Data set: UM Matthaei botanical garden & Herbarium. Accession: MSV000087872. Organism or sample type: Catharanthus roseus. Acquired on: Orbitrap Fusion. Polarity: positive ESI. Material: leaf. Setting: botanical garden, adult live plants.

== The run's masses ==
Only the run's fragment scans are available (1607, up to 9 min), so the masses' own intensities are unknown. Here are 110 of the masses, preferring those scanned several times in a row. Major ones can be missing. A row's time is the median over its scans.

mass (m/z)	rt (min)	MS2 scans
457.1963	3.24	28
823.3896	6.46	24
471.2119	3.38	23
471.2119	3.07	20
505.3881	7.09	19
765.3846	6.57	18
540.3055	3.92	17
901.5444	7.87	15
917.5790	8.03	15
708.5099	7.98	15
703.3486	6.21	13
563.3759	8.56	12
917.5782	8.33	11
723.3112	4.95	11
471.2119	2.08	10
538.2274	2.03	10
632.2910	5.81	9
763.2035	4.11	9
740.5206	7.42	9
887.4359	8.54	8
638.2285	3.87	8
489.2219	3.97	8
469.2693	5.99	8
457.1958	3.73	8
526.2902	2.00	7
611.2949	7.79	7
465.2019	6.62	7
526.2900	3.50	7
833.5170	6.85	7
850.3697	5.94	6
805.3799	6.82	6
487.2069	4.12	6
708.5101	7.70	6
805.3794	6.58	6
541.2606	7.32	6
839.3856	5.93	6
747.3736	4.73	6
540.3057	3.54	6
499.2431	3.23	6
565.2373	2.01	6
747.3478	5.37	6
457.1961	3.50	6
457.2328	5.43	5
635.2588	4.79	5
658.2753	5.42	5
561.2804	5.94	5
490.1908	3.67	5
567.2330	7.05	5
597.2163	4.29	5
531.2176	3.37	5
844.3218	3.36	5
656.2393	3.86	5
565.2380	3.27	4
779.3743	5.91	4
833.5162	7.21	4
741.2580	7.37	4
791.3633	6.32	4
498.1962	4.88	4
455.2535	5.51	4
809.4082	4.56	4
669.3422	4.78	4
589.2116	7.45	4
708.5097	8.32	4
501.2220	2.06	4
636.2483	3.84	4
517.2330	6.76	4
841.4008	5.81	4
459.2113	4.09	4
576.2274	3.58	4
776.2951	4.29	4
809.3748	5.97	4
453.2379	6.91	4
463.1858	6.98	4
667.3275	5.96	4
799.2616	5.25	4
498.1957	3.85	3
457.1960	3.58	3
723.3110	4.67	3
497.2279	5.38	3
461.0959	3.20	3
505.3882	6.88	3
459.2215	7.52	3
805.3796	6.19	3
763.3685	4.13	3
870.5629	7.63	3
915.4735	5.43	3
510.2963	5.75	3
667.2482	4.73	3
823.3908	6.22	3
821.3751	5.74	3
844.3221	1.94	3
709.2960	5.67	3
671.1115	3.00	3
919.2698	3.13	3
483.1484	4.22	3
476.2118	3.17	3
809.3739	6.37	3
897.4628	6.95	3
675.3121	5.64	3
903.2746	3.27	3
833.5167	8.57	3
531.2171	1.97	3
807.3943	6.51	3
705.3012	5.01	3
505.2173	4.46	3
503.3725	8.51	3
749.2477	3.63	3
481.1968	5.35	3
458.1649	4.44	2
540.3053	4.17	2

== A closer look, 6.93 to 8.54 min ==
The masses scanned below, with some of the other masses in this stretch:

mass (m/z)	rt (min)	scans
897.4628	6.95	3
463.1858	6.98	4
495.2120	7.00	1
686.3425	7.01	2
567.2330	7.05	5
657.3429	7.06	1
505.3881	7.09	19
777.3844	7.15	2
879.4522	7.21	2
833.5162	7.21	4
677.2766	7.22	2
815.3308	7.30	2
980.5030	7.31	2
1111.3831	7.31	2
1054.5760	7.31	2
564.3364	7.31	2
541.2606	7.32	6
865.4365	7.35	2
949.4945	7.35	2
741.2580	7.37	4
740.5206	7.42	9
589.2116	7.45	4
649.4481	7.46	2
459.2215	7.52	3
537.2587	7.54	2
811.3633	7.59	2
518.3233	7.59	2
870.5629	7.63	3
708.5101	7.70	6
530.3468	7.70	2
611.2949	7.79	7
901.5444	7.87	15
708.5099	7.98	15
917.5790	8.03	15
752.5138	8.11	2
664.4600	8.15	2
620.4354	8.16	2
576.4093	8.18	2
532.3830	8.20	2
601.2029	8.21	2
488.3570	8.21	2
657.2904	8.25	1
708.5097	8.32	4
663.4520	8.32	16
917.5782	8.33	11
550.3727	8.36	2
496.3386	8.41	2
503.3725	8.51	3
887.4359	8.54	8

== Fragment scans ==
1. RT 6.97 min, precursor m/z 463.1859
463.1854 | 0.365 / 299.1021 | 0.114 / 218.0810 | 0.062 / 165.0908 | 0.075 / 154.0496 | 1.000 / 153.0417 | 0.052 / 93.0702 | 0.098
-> Ion C26H27N2O6+, likely [M+H]+ of C26H26N2O6; structure open.
Peak assignments: m/z 93.0702 C7H9+; m/z 154.0496 C7H8NO3+; m/z 165.0908 C10H13O2+; m/z 218.0810 C12H12NO3+; m/z 299.1021 C16H15N2O4+; m/z 463.1854 precursor

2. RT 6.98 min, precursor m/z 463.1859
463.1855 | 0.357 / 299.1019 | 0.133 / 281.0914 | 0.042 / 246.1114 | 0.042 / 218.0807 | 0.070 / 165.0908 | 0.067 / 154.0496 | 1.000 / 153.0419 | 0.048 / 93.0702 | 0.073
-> Ion C26H27N2O6+, likely [M+H]+ of C26H26N2O6; structure open.
Peak assignments: m/z 93.0702 C7H9+; m/z 154.0496 C7H8NO3+; m/z 165.0908 C10H13O2+; m/z 218.0807 C12H12NO3+; m/z 281.0914 C16H13N2O3+; m/z 299.1019 C16H15N2O4+; m/z 463.1855 precursor

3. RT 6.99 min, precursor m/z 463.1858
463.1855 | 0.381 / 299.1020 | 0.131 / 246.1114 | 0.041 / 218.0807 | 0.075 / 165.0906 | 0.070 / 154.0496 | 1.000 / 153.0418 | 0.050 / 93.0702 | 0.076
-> Ion C26H27N2O6+, likely [M+H]+ of C26H26N2O6; structure open.
Peak assignments: m/z 93.0702 C7H9+; m/z 154.0496 C7H8NO3+; m/z 165.0906 C10H13O2+; m/z 218.0807 C12H12NO3+; m/z 246.1114 C14H16NO3+; m/z 299.1020 C16H15N2O4+; m/z 463.1855 precursor

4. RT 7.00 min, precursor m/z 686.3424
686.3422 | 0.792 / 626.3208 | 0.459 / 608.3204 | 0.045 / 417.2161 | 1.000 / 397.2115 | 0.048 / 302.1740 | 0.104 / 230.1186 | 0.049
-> Formula candidates: C35H54NNaO9P+, score 0.12. Mass differences fit C2H4O2 to 626.3208.

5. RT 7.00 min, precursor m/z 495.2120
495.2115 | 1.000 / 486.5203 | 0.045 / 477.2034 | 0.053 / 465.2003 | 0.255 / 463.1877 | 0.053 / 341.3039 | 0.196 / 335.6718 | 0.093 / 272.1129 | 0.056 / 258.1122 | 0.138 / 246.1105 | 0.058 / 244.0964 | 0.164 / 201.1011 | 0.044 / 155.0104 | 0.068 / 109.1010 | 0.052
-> Mass differences fit H2O to 477.2034, CH2O to 465.2003, CH4O to 463.1877. Low-mass fragments fit 109.1010 C8H13+.

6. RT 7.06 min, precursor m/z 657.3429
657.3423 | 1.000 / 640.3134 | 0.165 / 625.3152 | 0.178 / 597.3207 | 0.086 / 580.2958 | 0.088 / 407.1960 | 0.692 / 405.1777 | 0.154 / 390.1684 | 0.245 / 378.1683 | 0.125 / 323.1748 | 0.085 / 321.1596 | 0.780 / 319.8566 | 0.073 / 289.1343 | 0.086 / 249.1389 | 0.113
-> Ion C41H45N4O4+, likely [M+H]+ of C41H44N4O4; structure open.
Peak assignments: m/z 249.1389 C17H17N2+; m/z 289.1343 C19H17N2O+; m/z 321.1596 C20H21N2O2+; m/z 323.1748 C20H23N2O2+; m/z 378.1683 C21H22N4O3+•; m/z 407.1960 C24H27N2O4+; m/z 580.2958 C39H38N3O2+; m/z 597.3207 C39H41N4O2+; m/z 625.3152 C40H41N4O3+; m/z 657.3423 precursor

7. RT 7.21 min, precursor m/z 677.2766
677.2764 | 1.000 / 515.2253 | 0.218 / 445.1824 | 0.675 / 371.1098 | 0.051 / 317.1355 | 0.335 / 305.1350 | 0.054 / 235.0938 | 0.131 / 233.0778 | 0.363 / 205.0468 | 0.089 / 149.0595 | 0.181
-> Ion C32H46NaO14+, likely [M+Na]+ of C32H46O14; structure open.
Peak assignments: m/z 149.0595 C9H9O2+; m/z 205.0468 C9H10NaO4+; m/z 233.0778 C11H14NaO4+; m/z 235.0938 C11H16NaO4+; m/z 305.1350 C15H22NaO5+; m/z 317.1355 C16H22NaO5+; m/z 371.1098 C18H20NaO7+; m/z 445.1824 C22H30NaO8+; m/z 515.2253 C26H36NaO9+; m/z 677.2764 precursor

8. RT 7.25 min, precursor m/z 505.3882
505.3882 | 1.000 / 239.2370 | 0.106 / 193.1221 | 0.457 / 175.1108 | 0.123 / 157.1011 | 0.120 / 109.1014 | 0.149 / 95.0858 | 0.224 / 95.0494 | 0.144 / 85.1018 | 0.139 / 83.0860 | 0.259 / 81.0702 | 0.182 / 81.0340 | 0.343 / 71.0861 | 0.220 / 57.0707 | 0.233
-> Composition C31H53O5+; not identified further.
Peak assignments: m/z 57.0707 C4H9+; m/z 71.0861 C5H11+; m/z 81.0340 C5H5O+; m/z 81.0702 C6H9+; m/z 83.0860 C6H11+; m/z 85.1018 C6H13+; m/z 95.0494 C6H7O+; m/z 95.0858 C7H11+; m/z 109.1014 C8H13+; m/z 157.1011 C12H13+; m/z 193.1221 C12H17O2+; m/z 239.2370 C16H31O+; m/z 505.3882 precursor

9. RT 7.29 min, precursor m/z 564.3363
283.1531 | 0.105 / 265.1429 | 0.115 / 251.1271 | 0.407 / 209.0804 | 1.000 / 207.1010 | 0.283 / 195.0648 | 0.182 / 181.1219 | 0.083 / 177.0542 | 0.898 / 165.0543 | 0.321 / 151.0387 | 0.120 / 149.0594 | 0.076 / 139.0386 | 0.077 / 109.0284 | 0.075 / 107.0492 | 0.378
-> Ion C27H50NO11+, likely [M+NH4]+ of C27H46O11; structure open.
Peak assignments: m/z 107.0492 C7H7O+; m/z 109.0284 C6H5O2+; m/z 139.0386 C7H7O3+; m/z 149.0594 C9H9O2+; m/z 151.0387 C8H7O3+; m/z 165.0543 C9H9O3+; m/z 177.0542 C10H9O3+; m/z 181.1219 C11H17O2+; m/z 195.0648 C10H11O4+; m/z 207.1010 C12H15O3+; m/z 209.0804 C11H13O4+; m/z 251.1271 C14H19O4+; m/z 265.1429 C15H21O4+; m/z 283.1531 C15H23O5+
Possible structures for C27H46O11 [M+NH4]+ (probability): 13% C=CC1C(OC2OC(CO)C(O)C(O)C2O)OC=C(C(=O)OC)C1CC(OCCCC)OCCCCCC (in silico); 87% something else

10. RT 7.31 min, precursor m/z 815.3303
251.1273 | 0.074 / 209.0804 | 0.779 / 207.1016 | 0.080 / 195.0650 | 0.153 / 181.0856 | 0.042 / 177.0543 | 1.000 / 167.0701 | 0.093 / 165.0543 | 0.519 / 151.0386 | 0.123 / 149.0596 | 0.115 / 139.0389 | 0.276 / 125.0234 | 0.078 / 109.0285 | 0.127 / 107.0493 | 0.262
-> Composition C38H55O19+; not identified further.
Peak assignments: m/z 107.0493 C7H7O+; m/z 109.0285 C6H5O2+; m/z 125.0234 C6H5O3+; m/z 139.0389 C7H7O3+; m/z 149.0596 C9H9O2+; m/z 151.0386 C8H7O3+; m/z 165.0543 C9H9O3+; m/z 167.0701 C9H11O3+; m/z 177.0543 C10H9O3+; m/z 181.0856 C10H13O3+; m/z 195.0650 C10H11O4+; m/z 207.1016 C12H15O3+; m/z 209.0804 C11H13O4+; m/z 251.1273 C14H19O4+

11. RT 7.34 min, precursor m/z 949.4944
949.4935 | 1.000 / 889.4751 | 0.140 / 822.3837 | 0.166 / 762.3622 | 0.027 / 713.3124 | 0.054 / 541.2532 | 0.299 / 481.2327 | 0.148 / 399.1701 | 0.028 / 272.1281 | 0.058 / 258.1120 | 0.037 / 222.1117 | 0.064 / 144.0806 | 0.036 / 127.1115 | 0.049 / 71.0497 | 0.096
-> Mass differences fit C2H4O2 to 889.4751. Low-mass fragments fit 144.0806 C10H10N+, 71.0497 C4H7O+.

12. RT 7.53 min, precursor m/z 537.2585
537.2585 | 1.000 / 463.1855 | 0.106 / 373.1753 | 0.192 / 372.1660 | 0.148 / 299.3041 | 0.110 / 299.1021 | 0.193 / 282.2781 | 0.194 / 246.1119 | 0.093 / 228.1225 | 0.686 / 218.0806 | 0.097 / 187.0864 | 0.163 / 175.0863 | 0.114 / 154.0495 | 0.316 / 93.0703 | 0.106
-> Formula candidates: C30H37N2O7+, score 0.12. Low-mass fragments fit 93.0703 C7H9+.

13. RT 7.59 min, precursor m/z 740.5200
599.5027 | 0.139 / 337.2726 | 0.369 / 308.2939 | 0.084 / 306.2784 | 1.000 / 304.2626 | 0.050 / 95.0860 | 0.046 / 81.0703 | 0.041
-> [M+H]+ of C41H74NO8P; a weak lead is LNAPE 18:2/N-18:2, CCCCCC=CCC=CCCCCCCCC(=O)NCCOP(=O)(O)OCC(O)COC(=O)CCCCCCCC=CCC=CCCCCC or something close to it. Likely class: Glycerophospholipids.
Peak assignments: m/z 81.0703 C6H9+; m/z 95.0860 C7H11+; m/z 304.2626 C20H34NO+; m/z 306.2784 C20H36NO+; m/z 308.2939 C20H38NO+; m/z 337.2726 C21H37O3+; m/z 599.5027 C39H67O4+

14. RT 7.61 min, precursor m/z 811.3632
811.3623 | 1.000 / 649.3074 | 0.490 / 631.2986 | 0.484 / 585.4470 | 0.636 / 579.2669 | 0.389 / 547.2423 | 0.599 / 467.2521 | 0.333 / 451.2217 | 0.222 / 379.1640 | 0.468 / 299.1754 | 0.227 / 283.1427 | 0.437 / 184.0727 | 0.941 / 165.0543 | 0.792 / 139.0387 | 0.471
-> Mass differences fit C6H12O6 to 631.2986.

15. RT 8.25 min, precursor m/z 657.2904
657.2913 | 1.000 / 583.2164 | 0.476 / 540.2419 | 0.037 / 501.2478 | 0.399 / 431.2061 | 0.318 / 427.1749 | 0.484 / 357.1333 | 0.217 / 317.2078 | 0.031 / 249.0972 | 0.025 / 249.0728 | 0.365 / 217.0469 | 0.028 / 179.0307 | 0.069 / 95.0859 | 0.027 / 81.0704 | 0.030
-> Tentative composition C36H41N4O8+. This scan alone may not settle the call.
Peak assignments: m/z 81.0704 C6H9+; m/z 95.0859 C7H11+; m/z 179.0307 C4H7N2O6+; m/z 217.0469 C7H9N2O6+; m/z 249.0728 C8H13N2O7+; m/z 317.2078 C15H29N2O5+; m/z 583.2164 C32H31N4O7+; m/z 657.2913 precursor

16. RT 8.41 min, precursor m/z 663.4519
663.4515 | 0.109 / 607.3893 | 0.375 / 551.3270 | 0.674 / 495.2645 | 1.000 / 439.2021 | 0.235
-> Tris(2,4-di-tert-butylphenyl)phosphate, C42H63O4P, [M+H]+, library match (level 2). SMILES CC(C)(C)c1ccc(OP(=O)(Oc2ccc(C(C)(C)C)cc2C(C)(C)C)Oc2ccc(C(C)(C)C)cc2C(C)(C)C)c(C(C)(C)C)c1. Compound class: Organic phosphoric acids and derivatives.
Peak assignments: m/z 439.2021 C26H32O4P+; m/z 495.2645 C30H40O4P+; m/z 551.3270 C34H48O4P+; m/z 607.3893 C38H56O4P+; m/z 663.4515 precursor

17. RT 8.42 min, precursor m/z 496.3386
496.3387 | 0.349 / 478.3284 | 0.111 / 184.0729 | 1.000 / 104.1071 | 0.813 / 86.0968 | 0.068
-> lysophosphatidylcholine; LPC 16:0; C24H50NO7P; [M+H]+.
Peak assignments: m/z 86.0968 C5H12N+; m/z 104.1071 C5H14NO+; m/z 184.0729 C5H15NO4P+; m/z 478.3284 C24H49NO6P+; m/z 496.3387 precursor

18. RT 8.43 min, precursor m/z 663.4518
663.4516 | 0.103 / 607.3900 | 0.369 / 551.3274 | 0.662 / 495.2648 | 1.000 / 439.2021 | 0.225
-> Tris(2,4-di-tert-butylphenyl)phosphate, C42H63O4P, [M+H]+, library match (level 2). SMILES CC(C)(C)c1ccc(OP(=O)(Oc2ccc(C(C)(C)C)cc2C(C)(C)C)Oc2ccc(C(C)(C)C)cc2C(C)(C)C)c(C(C)(C)C)c1.
Peak assignments: m/z 439.2021 C26H32O4P+; m/z 495.2648 C30H40O4P+; m/z 551.3274 C34H48O4P+; m/z 607.3900 C38H56O4P+; m/z 663.4516 precursor

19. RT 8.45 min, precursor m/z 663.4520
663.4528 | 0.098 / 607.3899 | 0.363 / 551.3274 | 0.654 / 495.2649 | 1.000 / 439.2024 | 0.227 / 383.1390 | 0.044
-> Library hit: Tris(2,4-di-tert-butylphenyl)phosphate; C42H63O4P; [M+H]+; O=P(Oc1ccc(C(C)(C)C)cc1C(C)(C)C)(Oc1ccc(C(C)(C)C)cc1C(C)(C)C)Oc1ccc(C(C)(C)C)cc1C(C)(C)C.
Peak assignments: m/z 439.2024 C26H32O4P+; m/z 495.2649 C30H40O4P+; m/z 551.3274 C34H48O4P+; m/z 607.3899 C38H56O4P+; m/z 663.4528 precursor

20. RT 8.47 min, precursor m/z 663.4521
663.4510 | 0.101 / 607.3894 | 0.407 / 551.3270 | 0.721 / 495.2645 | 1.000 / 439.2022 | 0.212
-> Tris(2,4-di-tert-butylphenyl)phosphate, C42H63O4P, [M+H]+, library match (level 2). SMILES CC(C)(C)c1ccc(OP(=O)(Oc2ccc(C(C)(C)C)cc2C(C)(C)C)Oc2ccc(C(C)(C)C)cc2C(C)(C)C)c(C(C)(C)C)c1.
Peak assignments: m/z 439.2022 C26H32O4P+; m/z 495.2645 C30H40O4P+; m/z 551.3270 C34H48O4P+; m/z 607.3894 C38H56O4P+; m/z 663.4510 precursor

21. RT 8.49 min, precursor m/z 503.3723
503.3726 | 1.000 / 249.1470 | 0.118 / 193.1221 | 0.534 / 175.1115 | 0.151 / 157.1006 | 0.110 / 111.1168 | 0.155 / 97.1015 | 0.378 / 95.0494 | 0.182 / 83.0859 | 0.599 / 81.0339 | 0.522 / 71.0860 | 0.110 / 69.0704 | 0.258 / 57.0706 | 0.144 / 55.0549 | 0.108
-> Tentative composition C31H51O5+.
Peak assignments: m/z 55.0549 C4H7+; m/z 57.0706 C4H9+; m/z 69.0704 C5H9+; m/z 71.0860 C5H11+; m/z 81.0339 C5H5O+; m/z 83.0859 C6H11+; m/z 95.0494 C6H7O+; m/z 97.1015 C7H13+; m/z 111.1168 C8H15+; m/z 157.1006 C12H13+; m/z 175.1115 C12H15O+; m/z 193.1221 C12H17O2+; m/z 503.3726 precursor

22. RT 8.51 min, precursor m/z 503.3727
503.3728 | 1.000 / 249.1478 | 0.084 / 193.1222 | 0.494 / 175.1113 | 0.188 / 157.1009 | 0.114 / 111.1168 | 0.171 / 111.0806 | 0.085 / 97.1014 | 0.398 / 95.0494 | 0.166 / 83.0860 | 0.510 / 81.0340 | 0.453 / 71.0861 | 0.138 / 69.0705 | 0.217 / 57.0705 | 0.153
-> Tentative composition C31H51O5+.
Peak assignments: m/z 57.0705 C4H9+; m/z 69.0705 C5H9+; m/z 71.0861 C5H11+; m/z 81.0340 C5H5O+; m/z 83.0860 C6H11+; m/z 95.0494 C6H7O+; m/z 97.1014 C7H13+; m/z 111.0806 C7H11O+; m/z 111.1168 C8H15+; m/z 157.1009 C12H13+; m/z 175.1113 C12H15O+; m/z 193.1222 C12H17O2+; m/z 249.1478 C15H21O3+; m/z 503.3728 precursor

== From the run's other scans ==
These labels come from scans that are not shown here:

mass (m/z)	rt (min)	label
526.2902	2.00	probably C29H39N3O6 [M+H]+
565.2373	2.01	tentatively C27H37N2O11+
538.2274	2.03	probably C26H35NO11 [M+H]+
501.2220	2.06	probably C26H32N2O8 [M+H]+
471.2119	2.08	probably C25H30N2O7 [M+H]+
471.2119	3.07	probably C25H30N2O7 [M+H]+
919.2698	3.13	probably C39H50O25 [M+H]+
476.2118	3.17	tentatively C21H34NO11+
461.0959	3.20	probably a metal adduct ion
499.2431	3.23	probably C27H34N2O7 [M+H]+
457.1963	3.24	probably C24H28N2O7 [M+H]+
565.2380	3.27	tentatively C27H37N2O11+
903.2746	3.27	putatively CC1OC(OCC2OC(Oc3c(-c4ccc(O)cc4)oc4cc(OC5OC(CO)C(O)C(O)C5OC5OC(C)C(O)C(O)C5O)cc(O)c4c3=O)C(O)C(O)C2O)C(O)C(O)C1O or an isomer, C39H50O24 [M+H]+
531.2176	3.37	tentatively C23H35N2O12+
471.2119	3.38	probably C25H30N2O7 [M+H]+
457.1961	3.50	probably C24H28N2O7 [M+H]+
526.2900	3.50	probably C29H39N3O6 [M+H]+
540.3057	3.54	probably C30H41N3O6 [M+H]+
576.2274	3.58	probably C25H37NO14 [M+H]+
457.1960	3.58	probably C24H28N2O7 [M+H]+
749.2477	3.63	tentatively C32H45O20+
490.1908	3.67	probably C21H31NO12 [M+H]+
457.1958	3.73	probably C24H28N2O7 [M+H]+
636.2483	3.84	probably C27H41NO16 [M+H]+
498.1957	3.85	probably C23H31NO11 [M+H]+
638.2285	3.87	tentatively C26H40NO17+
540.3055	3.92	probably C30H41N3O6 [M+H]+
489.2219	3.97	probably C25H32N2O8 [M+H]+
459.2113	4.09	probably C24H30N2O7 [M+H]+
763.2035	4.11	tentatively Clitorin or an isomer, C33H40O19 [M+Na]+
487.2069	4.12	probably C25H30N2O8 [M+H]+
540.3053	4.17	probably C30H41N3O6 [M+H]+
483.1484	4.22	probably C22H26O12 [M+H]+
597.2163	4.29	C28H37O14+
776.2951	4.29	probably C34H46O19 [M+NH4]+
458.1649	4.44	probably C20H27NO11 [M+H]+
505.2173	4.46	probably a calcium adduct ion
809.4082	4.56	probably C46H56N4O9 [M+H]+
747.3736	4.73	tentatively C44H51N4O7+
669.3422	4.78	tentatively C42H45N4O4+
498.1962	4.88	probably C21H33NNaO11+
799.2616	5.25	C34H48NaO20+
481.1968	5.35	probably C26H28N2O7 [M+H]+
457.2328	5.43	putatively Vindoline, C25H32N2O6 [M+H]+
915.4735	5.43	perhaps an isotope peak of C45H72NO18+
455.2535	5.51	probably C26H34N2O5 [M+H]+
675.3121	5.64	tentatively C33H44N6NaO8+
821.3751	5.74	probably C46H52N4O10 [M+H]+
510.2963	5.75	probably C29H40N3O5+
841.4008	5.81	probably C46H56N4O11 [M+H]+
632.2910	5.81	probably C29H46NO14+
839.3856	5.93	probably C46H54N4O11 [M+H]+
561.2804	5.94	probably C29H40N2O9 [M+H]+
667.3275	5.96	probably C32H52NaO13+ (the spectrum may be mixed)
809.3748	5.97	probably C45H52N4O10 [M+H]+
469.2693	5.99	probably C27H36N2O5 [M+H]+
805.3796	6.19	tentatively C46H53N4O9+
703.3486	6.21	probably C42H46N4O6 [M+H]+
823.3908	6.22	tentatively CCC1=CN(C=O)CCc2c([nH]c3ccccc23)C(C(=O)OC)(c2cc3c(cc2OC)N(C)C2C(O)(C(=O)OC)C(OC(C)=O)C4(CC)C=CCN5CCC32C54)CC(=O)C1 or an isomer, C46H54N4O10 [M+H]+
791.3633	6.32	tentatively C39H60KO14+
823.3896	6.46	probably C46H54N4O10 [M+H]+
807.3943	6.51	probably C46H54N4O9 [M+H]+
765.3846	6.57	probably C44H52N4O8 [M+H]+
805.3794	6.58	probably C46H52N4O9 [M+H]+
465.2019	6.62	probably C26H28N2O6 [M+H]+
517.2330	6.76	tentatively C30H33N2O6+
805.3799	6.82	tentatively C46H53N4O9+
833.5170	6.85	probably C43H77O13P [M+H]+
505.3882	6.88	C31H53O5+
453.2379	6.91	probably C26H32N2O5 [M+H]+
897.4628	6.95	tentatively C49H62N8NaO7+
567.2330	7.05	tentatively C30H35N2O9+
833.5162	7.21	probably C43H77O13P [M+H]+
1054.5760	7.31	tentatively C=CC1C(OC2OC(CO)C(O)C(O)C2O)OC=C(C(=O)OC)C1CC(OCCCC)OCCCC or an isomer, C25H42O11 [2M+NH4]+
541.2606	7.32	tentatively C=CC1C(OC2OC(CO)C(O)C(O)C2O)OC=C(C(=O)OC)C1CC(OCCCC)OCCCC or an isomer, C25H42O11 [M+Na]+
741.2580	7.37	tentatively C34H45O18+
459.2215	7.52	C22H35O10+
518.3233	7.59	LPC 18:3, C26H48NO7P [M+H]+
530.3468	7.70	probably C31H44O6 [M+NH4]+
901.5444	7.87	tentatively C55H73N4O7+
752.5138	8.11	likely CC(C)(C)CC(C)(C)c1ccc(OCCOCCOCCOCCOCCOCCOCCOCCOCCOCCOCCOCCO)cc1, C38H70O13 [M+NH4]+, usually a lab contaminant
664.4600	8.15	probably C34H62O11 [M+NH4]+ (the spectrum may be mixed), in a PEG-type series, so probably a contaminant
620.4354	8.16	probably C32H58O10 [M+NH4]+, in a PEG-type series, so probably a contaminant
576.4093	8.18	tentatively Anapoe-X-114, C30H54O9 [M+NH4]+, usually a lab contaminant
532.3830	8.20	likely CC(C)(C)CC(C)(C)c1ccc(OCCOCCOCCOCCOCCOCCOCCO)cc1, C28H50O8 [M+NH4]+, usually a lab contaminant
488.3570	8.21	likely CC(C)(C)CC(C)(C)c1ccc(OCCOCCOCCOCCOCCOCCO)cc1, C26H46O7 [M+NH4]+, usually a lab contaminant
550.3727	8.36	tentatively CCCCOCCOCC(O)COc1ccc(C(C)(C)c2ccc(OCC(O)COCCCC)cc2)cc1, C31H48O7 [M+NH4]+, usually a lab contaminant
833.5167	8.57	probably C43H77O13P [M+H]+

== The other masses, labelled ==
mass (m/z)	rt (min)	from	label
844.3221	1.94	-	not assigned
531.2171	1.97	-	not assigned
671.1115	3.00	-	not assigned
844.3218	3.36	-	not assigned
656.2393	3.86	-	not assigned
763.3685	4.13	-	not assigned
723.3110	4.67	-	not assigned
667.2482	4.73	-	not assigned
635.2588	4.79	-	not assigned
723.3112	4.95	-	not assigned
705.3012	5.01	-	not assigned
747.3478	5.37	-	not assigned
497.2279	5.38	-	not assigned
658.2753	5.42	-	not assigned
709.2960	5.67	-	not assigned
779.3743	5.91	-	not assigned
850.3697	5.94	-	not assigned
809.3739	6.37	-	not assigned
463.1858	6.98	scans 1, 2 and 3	probably C26H26N2O6 [M+H]+
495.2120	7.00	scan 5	not assigned
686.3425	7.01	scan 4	not assigned
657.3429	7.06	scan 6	probably C41H44N4O4 [M+H]+
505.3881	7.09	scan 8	C31H53O5+
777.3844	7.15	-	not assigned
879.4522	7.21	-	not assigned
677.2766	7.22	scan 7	probably C32H46O14 [M+Na]+
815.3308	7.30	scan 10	C38H55O19+
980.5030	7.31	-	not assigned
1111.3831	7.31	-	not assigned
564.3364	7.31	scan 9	probably C27H46O11 [M+NH4]+
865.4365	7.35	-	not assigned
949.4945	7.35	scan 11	not assigned
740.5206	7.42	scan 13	tentatively LNAPE 18:2/N-18:2 or an isomer, C41H74NO8P [M+H]+
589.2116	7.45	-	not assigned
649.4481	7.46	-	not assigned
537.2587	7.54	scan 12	not assigned
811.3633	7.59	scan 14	not assigned
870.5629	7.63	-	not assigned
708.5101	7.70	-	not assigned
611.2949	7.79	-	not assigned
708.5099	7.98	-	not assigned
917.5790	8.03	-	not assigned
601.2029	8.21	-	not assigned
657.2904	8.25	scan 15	tentatively C36H41N4O8+
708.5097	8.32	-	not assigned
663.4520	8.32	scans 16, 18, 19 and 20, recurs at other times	putatively Tris(2,4-di-tert-butylphenyl)phosphate, C42H63O4P [M+H]+, usually a lab contaminant (perhaps background, or a peak's tail)
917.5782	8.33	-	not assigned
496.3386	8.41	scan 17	LPC 16:0, C24H50NO7P [M+H]+
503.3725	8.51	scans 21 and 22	tentatively C31H51O5+
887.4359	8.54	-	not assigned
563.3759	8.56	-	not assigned